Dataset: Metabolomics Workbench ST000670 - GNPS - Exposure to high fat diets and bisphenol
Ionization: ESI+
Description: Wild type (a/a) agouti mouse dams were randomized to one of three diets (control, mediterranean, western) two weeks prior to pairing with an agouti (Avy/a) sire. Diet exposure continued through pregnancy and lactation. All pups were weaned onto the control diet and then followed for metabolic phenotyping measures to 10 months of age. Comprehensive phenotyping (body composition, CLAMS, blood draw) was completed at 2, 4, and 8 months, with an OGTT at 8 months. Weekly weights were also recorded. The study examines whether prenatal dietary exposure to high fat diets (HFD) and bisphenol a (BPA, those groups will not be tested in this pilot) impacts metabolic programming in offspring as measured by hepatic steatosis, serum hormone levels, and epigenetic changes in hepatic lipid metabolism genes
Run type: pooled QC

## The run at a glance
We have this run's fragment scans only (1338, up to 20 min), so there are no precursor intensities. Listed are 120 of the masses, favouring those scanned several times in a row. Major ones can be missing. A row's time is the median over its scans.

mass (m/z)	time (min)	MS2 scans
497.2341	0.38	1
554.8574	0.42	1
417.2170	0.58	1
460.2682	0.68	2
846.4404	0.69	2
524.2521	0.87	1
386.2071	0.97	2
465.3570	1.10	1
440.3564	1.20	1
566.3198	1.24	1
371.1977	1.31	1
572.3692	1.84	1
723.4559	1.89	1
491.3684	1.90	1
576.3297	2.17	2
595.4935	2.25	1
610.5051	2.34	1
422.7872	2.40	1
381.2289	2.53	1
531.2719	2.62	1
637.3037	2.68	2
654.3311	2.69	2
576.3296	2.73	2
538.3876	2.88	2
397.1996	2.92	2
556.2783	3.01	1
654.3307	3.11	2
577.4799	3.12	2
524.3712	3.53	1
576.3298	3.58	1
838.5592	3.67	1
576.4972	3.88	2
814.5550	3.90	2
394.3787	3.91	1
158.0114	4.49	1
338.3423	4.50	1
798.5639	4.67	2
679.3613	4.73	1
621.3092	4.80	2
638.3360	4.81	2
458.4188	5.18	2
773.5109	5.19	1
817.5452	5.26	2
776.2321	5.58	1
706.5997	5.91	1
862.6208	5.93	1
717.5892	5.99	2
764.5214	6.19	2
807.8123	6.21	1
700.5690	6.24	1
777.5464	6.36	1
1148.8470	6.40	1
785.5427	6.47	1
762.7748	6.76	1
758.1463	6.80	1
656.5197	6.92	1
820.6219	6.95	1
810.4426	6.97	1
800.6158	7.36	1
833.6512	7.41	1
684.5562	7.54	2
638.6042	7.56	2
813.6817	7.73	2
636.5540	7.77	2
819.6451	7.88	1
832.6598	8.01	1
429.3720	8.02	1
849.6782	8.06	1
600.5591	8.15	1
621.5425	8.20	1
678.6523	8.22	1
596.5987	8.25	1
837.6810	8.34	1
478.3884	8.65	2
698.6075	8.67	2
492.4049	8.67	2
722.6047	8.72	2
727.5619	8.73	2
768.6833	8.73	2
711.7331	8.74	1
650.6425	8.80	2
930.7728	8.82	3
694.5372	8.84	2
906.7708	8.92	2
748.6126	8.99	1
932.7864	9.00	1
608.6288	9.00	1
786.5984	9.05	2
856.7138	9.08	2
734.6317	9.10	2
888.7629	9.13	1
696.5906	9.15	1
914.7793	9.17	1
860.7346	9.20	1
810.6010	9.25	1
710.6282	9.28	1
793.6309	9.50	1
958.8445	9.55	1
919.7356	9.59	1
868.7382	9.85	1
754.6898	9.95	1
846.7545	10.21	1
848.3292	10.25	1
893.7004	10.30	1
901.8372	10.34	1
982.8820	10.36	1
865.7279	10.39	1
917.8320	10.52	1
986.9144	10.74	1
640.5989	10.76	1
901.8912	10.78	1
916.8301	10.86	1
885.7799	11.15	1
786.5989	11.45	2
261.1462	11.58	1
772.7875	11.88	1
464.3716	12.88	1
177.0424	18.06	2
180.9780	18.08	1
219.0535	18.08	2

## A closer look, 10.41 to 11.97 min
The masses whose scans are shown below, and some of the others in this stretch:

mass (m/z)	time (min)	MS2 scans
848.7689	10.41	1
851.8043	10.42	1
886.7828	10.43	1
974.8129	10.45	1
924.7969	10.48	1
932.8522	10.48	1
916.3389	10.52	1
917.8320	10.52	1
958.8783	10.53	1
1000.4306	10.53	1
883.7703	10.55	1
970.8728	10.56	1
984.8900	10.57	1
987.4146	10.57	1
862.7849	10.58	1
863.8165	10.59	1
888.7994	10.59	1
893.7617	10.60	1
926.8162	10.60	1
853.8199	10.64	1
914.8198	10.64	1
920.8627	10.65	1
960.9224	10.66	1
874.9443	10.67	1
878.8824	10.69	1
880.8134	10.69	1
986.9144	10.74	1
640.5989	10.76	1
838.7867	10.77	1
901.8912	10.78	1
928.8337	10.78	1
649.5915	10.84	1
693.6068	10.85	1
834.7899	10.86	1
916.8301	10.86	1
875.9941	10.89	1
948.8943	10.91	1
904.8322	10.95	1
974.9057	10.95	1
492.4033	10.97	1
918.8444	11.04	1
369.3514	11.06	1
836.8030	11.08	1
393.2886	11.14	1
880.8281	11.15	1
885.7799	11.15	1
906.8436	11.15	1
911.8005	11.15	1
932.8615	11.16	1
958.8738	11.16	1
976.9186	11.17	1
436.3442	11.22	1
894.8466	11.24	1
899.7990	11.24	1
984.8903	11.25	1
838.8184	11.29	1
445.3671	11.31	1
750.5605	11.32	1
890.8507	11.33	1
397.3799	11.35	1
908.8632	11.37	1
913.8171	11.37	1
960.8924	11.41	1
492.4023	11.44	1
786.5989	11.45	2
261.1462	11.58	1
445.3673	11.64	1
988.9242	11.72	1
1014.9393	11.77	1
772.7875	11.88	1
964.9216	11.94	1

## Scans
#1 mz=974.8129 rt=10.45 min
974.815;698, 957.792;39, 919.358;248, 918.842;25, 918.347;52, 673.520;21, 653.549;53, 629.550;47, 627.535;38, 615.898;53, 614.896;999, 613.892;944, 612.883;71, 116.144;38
Best ion formula, uncertain: C63H108NO6+. Much of the strong signal is not assigned to this ion.

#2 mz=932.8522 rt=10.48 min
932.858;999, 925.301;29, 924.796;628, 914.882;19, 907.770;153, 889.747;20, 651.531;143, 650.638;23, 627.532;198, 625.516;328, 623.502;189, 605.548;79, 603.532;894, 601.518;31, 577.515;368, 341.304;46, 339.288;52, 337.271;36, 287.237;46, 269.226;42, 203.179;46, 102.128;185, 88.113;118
By mass alone: 102.128 C6H16N+, 88.113 C5H14N+.

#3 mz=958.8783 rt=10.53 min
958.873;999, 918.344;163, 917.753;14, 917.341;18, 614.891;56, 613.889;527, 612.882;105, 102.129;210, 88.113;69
By mass alone: 102.129 C6H16N+, 88.113 C5H14N+.

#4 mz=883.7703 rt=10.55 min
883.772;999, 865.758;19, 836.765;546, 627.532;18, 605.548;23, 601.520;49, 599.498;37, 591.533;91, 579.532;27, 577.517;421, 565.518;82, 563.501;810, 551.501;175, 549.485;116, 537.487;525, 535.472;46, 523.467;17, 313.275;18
Best ion formula, uncertain: C55H104NaO6+. Estimated probability 0.60.
Peaks:
- m/z 599.498 C37H68NaO4+
- m/z 883.772 C55H104NaO6+ precursor

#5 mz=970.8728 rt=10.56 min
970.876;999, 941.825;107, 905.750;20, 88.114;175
Best ion formula, uncertain: C62H116NO6+. A better scan would help confirm this.

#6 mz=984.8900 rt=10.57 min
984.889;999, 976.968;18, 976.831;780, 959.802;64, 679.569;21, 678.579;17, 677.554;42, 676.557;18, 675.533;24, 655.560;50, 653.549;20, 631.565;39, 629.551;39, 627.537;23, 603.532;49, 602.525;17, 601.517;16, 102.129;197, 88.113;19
Best ion formula, uncertain: C63H118NO6+.

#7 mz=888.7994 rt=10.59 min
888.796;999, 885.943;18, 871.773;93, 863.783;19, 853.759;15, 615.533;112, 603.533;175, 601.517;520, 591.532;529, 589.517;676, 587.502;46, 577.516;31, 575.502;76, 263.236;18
triacylglycerol; TG 53:3; C56H102O6; [M+NH4]+.
Peaks:
- m/z 575.502 C37H67O4+
- m/z 577.516 C37H69O4+
- m/z 587.502 C38H67O4+
- m/z 589.517 C38H69O4+
- m/z 591.532 C38H71O4+
- m/z 601.517 C39H69O4+
- m/z 603.533 C39H71O4+
- m/z 615.533 C40H71O4+
- m/z 871.773 C56H103O6+ loss of NH3
- m/z 888.796 C56H106NO6+ precursor

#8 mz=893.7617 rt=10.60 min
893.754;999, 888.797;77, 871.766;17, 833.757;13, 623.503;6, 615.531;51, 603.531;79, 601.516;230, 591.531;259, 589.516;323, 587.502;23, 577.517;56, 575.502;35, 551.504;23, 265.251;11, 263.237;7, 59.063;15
Elutes with scan 7, and together they fit one molecule, C56H102O6, as [M+NH4]+ there and [M+Na]+ here. The ion is then C56H102NaO6+.
Peaks:
- m/z 603.531 C37H72NaO4+
- m/z 615.531 C38H72NaO4+
- m/z 893.754 C56H102NaO6+ precursor

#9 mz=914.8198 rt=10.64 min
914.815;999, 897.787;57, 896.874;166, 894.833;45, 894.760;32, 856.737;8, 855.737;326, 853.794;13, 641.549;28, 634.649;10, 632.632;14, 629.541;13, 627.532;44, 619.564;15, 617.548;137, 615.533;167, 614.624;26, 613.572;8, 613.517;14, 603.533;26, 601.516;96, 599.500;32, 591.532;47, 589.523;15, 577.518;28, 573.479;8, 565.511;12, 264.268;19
Composition C58H108NO6+; not identified further. Estimated probability 0.99. Class: Glycerolipids.
Peaks:
- m/z 264.268 C18H34N+
- m/z 577.518 C37H69O4+
- m/z 589.523 C38H69O4+
- m/z 591.532 C38H71O4+
- m/z 601.516 C39H69O4+
- m/z 603.533 C39H71O4+
- m/z 613.517 C40H69O4+
- m/z 614.624 C42H80NO+
- m/z 615.533 C40H71O4+
- m/z 617.548 C40H73O4+
- m/z 619.564 C40H75O4+
- m/z 627.532 C41H71O4+
- m/z 632.632 C42H82NO2+
- m/z 641.549 C42H73O4+
- m/z 897.787 C58H105O6+ loss of NH3
- m/z 914.815 C58H108NO6+ precursor

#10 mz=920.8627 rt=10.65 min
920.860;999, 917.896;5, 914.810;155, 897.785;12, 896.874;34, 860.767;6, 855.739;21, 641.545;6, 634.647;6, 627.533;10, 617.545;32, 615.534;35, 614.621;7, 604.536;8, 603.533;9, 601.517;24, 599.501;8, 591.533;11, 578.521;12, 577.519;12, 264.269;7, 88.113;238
Best ion formula, uncertain: C58H114NO6+.

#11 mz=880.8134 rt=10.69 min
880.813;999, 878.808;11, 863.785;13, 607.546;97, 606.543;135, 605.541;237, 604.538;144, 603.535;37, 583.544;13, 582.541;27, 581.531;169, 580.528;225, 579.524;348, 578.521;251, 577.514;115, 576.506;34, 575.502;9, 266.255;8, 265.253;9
Best ion formula, uncertain: C55H108NO6+. The selected precursor is its M+2 isotope peak. Estimated probability 0.65.

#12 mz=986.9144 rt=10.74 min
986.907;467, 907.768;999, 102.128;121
Composition C63H120NO6+; not identified further. A better scan would help confirm this. Much of the strong signal is not assigned to this ion.

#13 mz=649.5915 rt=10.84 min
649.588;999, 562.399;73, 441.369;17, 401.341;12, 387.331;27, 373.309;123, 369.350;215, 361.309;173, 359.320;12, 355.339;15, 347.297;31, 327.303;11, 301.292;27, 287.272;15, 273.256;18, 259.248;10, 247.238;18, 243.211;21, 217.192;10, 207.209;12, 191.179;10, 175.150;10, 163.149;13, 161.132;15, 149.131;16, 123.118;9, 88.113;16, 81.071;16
A weak lead: CE 18:2, C45H76O2, [M+H]+. Estimated probability 0.55.
Peaks:
- m/z 81.071 C6H9+
- m/z 123.118 C9H15+
- m/z 161.132 C12H17+
- m/z 163.149 C12H19+
- m/z 191.179 C14H23+
- m/z 243.211 C18H27+
- m/z 273.256 C20H33+
- m/z 327.303 C24H39+
- m/z 347.297 C23H39O2+
- m/z 361.309 C24H41O2+
- m/z 369.350 C27H45+
- m/z 373.309 C25H41O2+
- m/z 401.341 C27H45O2+
- m/z 649.588 C45H77O2+ precursor

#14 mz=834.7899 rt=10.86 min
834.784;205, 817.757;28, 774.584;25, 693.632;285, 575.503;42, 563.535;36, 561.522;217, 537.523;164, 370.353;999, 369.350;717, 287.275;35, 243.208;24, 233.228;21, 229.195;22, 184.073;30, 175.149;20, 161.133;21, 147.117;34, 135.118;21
Best ion formula, uncertain: C53H104NO5+.

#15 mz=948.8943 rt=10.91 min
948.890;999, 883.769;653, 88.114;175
Composition C60H118NO6+; not identified further. A better scan would help confirm this.

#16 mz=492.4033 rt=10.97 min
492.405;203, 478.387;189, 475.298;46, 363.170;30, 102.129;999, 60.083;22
Best ion formula, uncertain: C30H54NO4+. Estimated probability 0.50.
Peaks:
- m/z 102.129 C6H16N+
- m/z 478.387 C29H52NO4+ loss of CH2
- m/z 492.405 C30H54NO4+ precursor

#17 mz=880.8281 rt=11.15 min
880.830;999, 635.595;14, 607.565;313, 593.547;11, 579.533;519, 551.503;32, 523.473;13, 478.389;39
triacylglycerol; TG 52:0; C55H106O6; [M+NH4]+. Only the total of carbons and double bonds is known.
Peaks:
- m/z 478.389 C29H52NO4+
- m/z 551.503 C35H67O4+
- m/z 579.533 C37H71O4+
- m/z 607.565 C39H75O4+
- m/z 880.830 C55H110NO6+ precursor

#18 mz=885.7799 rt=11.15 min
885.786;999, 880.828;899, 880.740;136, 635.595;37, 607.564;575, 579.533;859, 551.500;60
Appears at about the same time as scan 17, and the two masses fit one molecule, C55H106O6, as [M+NH4]+ there and [M+Na]+ here. So this ion is probably C55H106NaO6+.
Peaks:
- m/z 551.500 C33H68NaO4+
- m/z 885.786 C55H106NaO6+ precursor

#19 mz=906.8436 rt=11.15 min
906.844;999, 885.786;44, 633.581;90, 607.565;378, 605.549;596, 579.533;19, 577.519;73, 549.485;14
Lipid: TG 54:1 (C57H108O6, [M+NH4]+).
Peaks:
- m/z 577.519 C37H69O4+
- m/z 605.549 C39H73O4+
- m/z 607.565 C39H75O4+
- m/z 633.581 C41H77O4+
- m/z 906.844 C57H112NO6+ precursor

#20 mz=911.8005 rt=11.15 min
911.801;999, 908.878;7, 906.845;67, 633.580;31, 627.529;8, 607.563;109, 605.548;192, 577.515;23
Appears at about the same time as scan 19, and the two masses fit one molecule, C57H108O6, as [M+NH4]+ there and [M+Na]+ here. That would make the ion C57H108NaO6+.
Peaks:
- m/z 577.515 C35H70NaO4+
- m/z 627.529 C39H72NaO4+
- m/z 911.801 C57H108NaO6+ precursor

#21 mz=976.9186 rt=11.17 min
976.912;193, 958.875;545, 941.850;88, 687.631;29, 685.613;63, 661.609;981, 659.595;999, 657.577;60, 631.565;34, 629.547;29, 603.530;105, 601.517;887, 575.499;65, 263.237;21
Best ion formula, uncertain: C62H122NO6+. Much of the strong signal is not assigned to this ion.

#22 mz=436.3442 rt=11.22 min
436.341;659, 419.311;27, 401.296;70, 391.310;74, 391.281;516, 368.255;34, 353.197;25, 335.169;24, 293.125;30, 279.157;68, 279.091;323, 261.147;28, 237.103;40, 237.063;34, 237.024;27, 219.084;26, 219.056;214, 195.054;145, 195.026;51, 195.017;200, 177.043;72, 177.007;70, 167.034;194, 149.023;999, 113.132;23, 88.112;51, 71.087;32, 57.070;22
Best ion formula, uncertain: C26H46NO4+. A better scan would help confirm this.

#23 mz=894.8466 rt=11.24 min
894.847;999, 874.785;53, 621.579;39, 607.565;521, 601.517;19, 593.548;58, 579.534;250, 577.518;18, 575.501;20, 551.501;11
Level 3: TG 53:0 | C56H108O6 | [M+NH4]+.
Peaks:
- m/z 579.534 C37H71O4+
- m/z 593.548 C38H73O4+
- m/z 607.565 C39H75O4+
- m/z 621.579 C40H77O4+
- m/z 894.847 C56H112NO6+ precursor

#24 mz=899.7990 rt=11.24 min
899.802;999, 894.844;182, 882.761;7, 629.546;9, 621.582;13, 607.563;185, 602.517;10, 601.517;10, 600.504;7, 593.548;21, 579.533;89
Comes out with scan 23, and together they fit one molecule, C56H108O6, as [M+NH4]+ there and [M+Na]+ here. That would make the ion C56H108NaO6+.
Peaks:
- m/z 601.517 C37H70NaO4+
- m/z 629.546 C39H74NaO4+
- m/z 899.802 C56H108NaO6+ precursor

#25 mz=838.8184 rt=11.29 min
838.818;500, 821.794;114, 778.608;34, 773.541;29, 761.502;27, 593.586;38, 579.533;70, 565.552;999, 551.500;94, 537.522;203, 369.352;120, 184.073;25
Composition C53H108NO5+; not identified further.

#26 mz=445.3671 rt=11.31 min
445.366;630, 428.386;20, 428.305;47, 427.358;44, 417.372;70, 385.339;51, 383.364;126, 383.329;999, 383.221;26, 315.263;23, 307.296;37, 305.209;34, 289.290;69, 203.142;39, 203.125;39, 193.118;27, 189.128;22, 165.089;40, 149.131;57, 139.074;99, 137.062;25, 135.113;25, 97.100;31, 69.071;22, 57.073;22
Best ion formula, uncertain: C29H49O3+. A better scan would help confirm this.

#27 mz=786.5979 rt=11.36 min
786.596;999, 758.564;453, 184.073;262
Best ion formula, uncertain: C44H85NO8P+. A better scan would help confirm this.

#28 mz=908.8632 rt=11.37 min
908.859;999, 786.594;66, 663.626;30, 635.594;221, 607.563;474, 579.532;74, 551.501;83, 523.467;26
triacylglycerol; TG 54:0; C57H110O6; [M+NH4]+.
Peaks:
- m/z 551.501 C35H67O4+
- m/z 579.532 C37H71O4+
- m/z 607.563 C39H75O4+
- m/z 635.594 C41H79O4+
- m/z 663.626 C43H83O4+
- m/z 908.859 C57H114NO6+ precursor

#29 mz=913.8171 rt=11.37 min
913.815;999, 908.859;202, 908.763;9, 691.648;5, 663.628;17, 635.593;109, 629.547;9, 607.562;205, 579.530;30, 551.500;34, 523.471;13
Appears at about the same time as scan 28, and the two masses fit one molecule, C57H110O6, as [M+NH4]+ there and [M+Na]+ here. The ion is then C57H110NaO6+.
Peaks:
- m/z 579.530 C35H72NaO4+
- m/z 607.562 C37H76NaO4+
- m/z 629.547 C39H74NaO4+
- m/z 635.593 C39H80NaO4+
- m/z 913.815 C57H110NaO6+ precursor

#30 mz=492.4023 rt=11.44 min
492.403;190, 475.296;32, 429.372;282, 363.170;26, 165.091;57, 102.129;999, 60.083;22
Best ion formula, uncertain: C30H54NO4+. A better scan would help confirm this. Estimated probability 0.77.
Peaks:
- m/z 165.091 C10H13O2+
- m/z 429.372 C29H49O2+ loss of CH5NO2
- m/z 492.403 C30H54NO4+ precursor

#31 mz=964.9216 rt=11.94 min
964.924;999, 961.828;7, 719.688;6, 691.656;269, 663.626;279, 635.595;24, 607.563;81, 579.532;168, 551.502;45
Lipid: TG 58:0 (C61H118O6, [M+NH4]+).
Peaks:
- m/z 551.502 C35H67O4+
- m/z 579.532 C37H71O4+
- m/z 607.563 C39H75O4+
- m/z 635.595 C41H79O4+
- m/z 663.626 C43H83O4+
- m/z 691.656 C45H87O4+
- m/z 964.924 C61H122NO6+ precursor

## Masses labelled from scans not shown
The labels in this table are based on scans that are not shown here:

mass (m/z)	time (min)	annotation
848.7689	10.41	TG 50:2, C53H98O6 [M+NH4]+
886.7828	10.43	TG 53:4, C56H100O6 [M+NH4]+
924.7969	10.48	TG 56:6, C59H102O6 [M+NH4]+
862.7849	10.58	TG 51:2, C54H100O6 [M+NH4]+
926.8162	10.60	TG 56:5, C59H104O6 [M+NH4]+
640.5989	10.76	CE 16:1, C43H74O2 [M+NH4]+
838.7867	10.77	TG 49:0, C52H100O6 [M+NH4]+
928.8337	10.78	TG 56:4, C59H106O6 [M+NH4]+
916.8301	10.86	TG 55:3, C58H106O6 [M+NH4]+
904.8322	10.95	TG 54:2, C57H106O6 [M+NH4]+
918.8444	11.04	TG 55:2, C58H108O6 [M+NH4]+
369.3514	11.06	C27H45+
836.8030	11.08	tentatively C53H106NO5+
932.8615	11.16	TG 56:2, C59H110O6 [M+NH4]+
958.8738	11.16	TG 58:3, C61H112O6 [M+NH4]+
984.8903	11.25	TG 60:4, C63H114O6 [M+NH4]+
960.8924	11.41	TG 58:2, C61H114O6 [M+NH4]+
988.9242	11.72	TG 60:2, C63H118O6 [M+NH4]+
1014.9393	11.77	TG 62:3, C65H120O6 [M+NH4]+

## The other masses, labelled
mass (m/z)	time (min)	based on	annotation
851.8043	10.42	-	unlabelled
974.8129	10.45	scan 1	tentatively C63H108NO6+ (the spectrum may be mixed)
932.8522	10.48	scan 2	unlabelled
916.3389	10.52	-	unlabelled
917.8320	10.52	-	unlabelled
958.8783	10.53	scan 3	unlabelled
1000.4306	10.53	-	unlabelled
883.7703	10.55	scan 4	tentatively C55H104NaO6+
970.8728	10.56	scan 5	tentatively C62H116NO6+
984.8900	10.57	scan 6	tentatively C63H118NO6+
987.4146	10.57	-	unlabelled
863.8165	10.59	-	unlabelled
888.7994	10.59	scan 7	TG 53:3, C56H102O6 [M+NH4]+
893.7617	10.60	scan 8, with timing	probably [M+Na]+ of the molecule that gives 888.7994 (TG 53:3)
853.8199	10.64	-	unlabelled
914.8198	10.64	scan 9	C58H108NO6+
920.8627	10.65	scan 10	tentatively C58H114NO6+
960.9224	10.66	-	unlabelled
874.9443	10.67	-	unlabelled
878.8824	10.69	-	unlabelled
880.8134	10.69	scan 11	perhaps an isotope peak of C55H108NO6+
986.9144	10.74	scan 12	probably C63H120NO6+ (the spectrum may be mixed)
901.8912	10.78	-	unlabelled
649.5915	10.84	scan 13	tentatively CE 18:2, C45H76O2 [M+H]+
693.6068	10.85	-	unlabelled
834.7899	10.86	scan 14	tentatively C53H104NO5+
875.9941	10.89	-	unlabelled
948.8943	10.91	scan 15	probably C60H118NO6+
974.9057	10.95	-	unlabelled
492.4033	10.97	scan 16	tentatively C30H54NO4+
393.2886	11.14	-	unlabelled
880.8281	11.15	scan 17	TG 52:0, C55H106O6 [M+NH4]+
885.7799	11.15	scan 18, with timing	probably [M+Na]+ of the molecule that gives 880.8281 (TG 52:0)
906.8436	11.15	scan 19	TG 54:1, C57H108O6 [M+NH4]+
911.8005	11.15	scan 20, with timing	probably [M+Na]+ of the molecule that gives 906.8436 (TG 54:1)
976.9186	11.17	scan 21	tentatively C62H122NO6+ (the spectrum may be mixed)
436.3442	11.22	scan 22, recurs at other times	tentatively C26H46NO4+ (perhaps background, or a peak's tail)
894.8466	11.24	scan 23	TG 53:0, C56H108O6 [M+NH4]+
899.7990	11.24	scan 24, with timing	probably [M+Na]+ of the molecule that gives 894.8466 (TG 53:0)
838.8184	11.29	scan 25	probably C53H108NO5+
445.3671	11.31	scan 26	tentatively C29H49O3+
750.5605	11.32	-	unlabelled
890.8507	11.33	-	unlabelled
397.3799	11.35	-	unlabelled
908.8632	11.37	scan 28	TG 54:0, C57H110O6 [M+NH4]+
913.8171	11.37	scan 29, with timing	probably [M+Na]+ of the molecule that gives 908.8632 (TG 54:0)
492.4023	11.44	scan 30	tentatively C30H54NO4+
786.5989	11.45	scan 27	tentatively C44H85NO8P+
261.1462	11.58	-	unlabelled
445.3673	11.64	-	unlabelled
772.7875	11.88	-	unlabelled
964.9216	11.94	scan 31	TG 58:0, C61H118O6 [M+NH4]+

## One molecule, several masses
- At 10.59 min, 2 masses probably come from one molecule, TG 53:3 (C56H102O6): 888.7994 [M+NH4]+ and 893.7617 [M+Na]+.
- At 11.15 min, 2 masses probably come from one molecule, TG 52:0 (C55H106O6): 880.8281 [M+NH4]+ and 885.7799 [M+Na]+.
- At 11.15 min, 2 masses probably come from one molecule, TG 54:1 (C57H108O6): 906.8436 [M+NH4]+ and 911.8005 [M+Na]+.
- At 11.24 min, 2 masses probably come from one molecule, TG 53:0 (C56H108O6): 894.8466 [M+NH4]+ and 899.7990 [M+Na]+.
- At 11.37 min, 2 masses probably come from one molecule, TG 54:0 (C57H110O6): 908.8632 [M+NH4]+ and 913.8171 [M+Na]+.